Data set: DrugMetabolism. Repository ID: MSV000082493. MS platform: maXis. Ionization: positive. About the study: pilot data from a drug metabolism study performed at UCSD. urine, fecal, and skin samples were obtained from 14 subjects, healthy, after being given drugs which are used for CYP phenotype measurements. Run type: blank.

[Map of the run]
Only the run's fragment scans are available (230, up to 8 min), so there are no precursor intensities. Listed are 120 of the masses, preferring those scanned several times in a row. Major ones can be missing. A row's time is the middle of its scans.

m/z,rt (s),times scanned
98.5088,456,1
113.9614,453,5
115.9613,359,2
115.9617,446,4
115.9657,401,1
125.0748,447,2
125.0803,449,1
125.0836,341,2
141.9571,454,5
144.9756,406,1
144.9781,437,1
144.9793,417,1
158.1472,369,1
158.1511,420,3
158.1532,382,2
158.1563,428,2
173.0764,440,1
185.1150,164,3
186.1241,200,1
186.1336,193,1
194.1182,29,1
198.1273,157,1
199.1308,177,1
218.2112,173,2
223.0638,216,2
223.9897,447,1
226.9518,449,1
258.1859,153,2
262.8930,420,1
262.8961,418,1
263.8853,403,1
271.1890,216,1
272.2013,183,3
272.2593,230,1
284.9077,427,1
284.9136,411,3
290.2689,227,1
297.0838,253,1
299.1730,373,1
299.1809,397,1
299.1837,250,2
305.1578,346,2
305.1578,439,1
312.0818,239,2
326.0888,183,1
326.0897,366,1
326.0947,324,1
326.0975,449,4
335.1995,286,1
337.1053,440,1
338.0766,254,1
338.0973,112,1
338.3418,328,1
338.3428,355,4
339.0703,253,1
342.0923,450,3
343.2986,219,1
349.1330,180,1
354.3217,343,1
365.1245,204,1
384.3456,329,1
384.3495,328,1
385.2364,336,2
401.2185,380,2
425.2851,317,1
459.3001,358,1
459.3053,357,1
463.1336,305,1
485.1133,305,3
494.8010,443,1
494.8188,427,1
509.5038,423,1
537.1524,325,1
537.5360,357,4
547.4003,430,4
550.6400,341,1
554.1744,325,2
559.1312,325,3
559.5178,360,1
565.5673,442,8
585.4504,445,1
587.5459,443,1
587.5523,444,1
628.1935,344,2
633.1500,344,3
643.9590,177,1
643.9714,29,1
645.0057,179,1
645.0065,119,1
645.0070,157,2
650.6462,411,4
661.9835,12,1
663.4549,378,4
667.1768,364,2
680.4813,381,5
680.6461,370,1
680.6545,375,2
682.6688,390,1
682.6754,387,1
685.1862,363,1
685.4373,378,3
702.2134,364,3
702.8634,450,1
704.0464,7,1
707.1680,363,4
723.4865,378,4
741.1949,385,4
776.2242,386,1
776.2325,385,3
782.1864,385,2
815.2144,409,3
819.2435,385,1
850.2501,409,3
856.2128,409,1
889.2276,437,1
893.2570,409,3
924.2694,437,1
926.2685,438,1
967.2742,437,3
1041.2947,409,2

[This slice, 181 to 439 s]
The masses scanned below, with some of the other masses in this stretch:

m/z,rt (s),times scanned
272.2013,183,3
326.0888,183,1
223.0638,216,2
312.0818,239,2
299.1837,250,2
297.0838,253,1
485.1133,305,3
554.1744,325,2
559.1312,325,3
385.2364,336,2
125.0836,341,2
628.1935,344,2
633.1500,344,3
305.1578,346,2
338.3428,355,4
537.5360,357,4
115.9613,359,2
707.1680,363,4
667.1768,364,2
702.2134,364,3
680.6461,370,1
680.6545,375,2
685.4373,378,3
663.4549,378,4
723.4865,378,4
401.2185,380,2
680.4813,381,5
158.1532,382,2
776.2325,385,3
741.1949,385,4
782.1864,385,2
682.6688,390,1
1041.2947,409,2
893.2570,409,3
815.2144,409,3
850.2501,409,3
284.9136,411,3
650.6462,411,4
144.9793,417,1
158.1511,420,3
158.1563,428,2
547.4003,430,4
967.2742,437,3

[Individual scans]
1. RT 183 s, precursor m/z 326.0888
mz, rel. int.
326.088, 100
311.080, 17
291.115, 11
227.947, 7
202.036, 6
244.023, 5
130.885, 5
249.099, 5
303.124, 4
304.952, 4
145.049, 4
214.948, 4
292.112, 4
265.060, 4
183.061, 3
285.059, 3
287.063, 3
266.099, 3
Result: Composition C18H14ClFN3+; not identified further. This scan alone may not settle the call.

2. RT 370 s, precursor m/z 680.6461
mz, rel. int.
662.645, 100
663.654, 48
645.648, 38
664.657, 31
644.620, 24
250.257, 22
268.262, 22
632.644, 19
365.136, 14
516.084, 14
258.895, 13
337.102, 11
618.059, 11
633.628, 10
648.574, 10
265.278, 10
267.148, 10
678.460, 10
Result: Losses from the precursor: 2 H2O to 644.620, CH4S to 632.644. No confident formula. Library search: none.

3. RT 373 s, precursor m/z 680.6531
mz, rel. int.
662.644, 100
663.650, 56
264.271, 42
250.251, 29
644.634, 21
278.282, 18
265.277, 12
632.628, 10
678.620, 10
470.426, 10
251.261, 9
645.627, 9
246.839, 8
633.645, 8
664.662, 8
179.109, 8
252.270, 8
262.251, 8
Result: C43H86NO4+; most likely C43H85NO4 as [M+H]+. No structure assigned. (p = 0.74).
Annotated peaks:
662.644 C43H84NO3+
644.634 C43H82NO2+
632.628 C42H82NO2+
278.282 C19H36N+
262.251 C18H32N+
252.270 C17H34N+
250.251 C17H32N+

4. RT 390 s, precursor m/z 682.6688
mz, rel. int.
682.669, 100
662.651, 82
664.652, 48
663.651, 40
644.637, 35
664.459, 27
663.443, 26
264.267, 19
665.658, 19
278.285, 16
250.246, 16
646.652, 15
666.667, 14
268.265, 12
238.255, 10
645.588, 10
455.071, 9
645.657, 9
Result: Ion formula probably C43H88NO4+.

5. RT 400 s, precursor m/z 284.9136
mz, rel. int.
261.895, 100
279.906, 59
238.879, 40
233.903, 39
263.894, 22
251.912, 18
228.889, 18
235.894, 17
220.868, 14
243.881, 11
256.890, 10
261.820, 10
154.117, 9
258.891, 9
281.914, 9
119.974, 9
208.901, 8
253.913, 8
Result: Reads as inorganic or metal-containing ion. (p = 0.80)

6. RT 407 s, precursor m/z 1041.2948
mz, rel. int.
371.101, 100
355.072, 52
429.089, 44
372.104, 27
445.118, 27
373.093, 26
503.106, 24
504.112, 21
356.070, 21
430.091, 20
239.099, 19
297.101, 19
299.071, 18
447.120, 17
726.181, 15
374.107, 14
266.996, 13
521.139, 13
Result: Reads as siloxane background ion. This scan alone may not settle the call. (p = 0.93)

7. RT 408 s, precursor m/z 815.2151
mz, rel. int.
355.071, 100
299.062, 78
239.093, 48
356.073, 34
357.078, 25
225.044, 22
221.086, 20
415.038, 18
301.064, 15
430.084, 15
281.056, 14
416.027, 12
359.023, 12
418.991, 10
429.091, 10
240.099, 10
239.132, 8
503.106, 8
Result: Reads as siloxane background ion. (p = 0.95)

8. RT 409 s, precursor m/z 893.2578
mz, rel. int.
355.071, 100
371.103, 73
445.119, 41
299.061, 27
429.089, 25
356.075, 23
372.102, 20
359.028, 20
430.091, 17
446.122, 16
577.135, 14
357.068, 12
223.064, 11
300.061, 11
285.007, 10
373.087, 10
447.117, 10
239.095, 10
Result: Reads as siloxane background ion. This scan alone may not settle the call. (p = 0.93)

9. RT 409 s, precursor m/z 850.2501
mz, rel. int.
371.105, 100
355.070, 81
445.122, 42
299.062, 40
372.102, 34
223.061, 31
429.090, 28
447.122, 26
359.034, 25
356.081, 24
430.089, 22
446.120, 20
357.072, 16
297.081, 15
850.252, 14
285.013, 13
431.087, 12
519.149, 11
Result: Reads as siloxane background ion. This scan alone may not settle the call. (p = 0.93)

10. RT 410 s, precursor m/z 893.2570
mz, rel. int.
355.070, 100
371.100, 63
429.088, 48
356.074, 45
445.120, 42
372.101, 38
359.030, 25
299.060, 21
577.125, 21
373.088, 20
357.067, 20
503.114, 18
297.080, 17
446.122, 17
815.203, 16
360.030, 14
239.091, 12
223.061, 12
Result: Reads as siloxane background ion. This scan alone may not settle the call. (p = 0.93)

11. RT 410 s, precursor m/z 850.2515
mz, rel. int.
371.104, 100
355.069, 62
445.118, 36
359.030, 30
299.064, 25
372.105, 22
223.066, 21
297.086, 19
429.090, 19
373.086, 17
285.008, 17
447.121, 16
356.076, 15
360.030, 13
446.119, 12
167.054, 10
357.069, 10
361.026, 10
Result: Reads as siloxane background ion. This scan alone may not settle the call. (p = 0.93)

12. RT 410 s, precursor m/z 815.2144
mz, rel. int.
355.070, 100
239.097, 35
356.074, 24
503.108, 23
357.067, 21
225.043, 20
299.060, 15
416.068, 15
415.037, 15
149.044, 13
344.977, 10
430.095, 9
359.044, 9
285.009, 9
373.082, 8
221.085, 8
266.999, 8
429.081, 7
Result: Reads as siloxane background ion. (p = 0.95)

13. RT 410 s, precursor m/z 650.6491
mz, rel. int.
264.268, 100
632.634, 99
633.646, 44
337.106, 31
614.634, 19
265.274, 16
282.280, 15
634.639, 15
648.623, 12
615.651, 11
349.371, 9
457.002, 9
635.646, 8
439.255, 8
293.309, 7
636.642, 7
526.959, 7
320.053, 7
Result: Tentatively the lipid Cer 42:1;O2 (C42H83NO3, [M+H]+). (p = 0.67).
Annotated peaks:
632.634 C42H82NO2+
282.280 C18H36NO+
264.268 C18H34N+

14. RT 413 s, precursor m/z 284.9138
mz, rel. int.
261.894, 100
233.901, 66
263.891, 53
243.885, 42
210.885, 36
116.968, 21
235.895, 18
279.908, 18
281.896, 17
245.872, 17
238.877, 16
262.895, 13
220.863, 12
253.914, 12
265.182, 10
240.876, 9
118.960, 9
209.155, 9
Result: Reads as inorganic or metal-containing ion. This scan alone may not settle the call. (p = 0.78)

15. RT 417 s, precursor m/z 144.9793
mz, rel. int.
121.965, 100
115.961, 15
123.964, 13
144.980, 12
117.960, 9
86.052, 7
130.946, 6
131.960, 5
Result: Reads as inorganic or metal-containing ion. This scan alone may not settle the call. (p = 0.76)

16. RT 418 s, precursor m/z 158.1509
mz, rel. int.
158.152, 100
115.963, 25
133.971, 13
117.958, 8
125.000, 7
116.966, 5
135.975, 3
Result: Reads as inorganic or metal-containing ion. (p = 0.80)

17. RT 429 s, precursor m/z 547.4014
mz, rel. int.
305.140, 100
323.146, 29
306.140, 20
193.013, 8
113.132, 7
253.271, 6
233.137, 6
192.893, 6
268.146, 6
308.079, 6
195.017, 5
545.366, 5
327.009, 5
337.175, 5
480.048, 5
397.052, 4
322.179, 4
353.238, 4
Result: C33H55O6+; most likely C33H54O6 as [M+H]+. No structure assigned. (p = 0.88). Class: Benzene and substituted derivatives.
Chance of each structure for C33H54O6 [M+H]+:
45% Tris(2-ethylhexyl)trimellitate, CCCCC(CC)COC(=O)c1ccc(C(=O)OCC(CC)CCCC)c(C(=O)OCC(CC)CCCC)c1
21% trioctyl benzene-1,2,4-tricarboxylate, CCCCCCCCOC(=O)c1ccc(C(=O)OCCCCCCCC)c(C(=O)OCCCCCCCC)c1
3% trioctan-2-yl benzene-1,2,4-tricarboxylate, CCCCCCC(C)OC(=O)c1ccc(C(=O)OC(C)CCCCCC)c(C(=O)OC(C)CCCCCC)c1
31% not listed
Annotated peaks:
323.146 C17H23O6+
305.140 C17H21O5+
233.137 C11H21O5+
193.013 C9H5O5+
113.132 C8H17+

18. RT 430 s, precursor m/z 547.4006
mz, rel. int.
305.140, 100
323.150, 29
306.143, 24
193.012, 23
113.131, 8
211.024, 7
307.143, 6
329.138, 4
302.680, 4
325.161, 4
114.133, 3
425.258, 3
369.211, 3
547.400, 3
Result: C33H55O6+; most likely C33H54O6 as [M+H]+. No structure assigned. (p = 0.93). Class: Benzene and substituted derivatives.
Annotated peaks:
547.400 C33H55O6+ precursor
323.150 C17H23O6+
305.140 C17H21O5+
211.024 C9H7O6+
193.012 C9H5O5+
113.131 C8H17+

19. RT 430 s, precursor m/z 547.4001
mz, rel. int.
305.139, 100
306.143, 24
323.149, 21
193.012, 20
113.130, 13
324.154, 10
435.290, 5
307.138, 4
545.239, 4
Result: C33H55O6+; most likely C33H54O6 as [M+H]+. No structure assigned. (p = 0.94).
Annotated peaks:
323.149 C17H23O6+
305.139 C17H21O5+
193.012 C9H5O5+
113.130 C8H17+

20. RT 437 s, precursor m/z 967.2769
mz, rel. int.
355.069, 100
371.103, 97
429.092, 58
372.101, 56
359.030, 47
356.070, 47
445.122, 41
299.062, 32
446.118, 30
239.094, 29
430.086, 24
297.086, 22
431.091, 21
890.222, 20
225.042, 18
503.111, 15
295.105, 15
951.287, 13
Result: No confident formula. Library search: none.

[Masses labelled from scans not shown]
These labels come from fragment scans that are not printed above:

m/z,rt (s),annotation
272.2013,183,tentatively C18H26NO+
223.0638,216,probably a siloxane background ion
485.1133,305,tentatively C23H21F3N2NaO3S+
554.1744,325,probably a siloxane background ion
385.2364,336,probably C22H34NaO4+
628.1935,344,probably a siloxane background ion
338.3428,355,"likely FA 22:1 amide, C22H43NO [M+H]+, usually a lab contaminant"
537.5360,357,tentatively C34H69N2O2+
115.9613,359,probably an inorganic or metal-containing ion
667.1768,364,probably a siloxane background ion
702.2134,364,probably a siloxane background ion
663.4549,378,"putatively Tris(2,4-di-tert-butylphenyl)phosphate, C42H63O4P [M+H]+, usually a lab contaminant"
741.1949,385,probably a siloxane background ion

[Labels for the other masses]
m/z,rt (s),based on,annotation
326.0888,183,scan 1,probably C18H14ClFN3+
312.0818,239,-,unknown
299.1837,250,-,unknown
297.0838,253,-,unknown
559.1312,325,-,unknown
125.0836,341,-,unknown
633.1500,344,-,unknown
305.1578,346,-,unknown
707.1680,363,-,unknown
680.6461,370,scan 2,unknown
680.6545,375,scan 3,probably C43H85NO4 [M+H]+
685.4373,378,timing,"probably [M+Na]+ of the molecule that gives 663.4549 (putatively Tris(2,4-di-tert-butylphenyl)phosphate), usually a lab contaminant"
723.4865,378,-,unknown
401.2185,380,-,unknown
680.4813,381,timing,"probably [M+NH4]+ of the molecule that gives 663.4549 (putatively Tris(2,4-di-tert-butylphenyl)phosphate), usually a lab contaminant"
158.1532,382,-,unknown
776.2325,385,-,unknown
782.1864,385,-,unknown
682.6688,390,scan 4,tentatively C43H88NO4+
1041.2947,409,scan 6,probably a siloxane background ion
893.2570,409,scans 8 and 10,probably a siloxane background ion
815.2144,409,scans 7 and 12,probably a siloxane background ion
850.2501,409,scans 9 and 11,probably a siloxane background ion
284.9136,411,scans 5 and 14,probably an inorganic or metal-containing ion
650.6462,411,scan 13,"tentatively Cer 42:1;O2, C42H83NO3 [M+H]+"
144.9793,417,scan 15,probably an inorganic or metal-containing ion
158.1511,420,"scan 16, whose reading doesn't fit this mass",unknown
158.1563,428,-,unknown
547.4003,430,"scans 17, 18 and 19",probably C33H54O6 [M+H]+
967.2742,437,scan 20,unknown

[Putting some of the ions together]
- At 378 s, 3 masses probably come from one molecule, putatively Tris(2,4-di-tert-butylphenyl)phosphate (C42H63O4P), usually a lab contaminant: 663.4549 [M+H]+, 685.4373 [M+Na]+ and 680.4813 [M+NH4]+.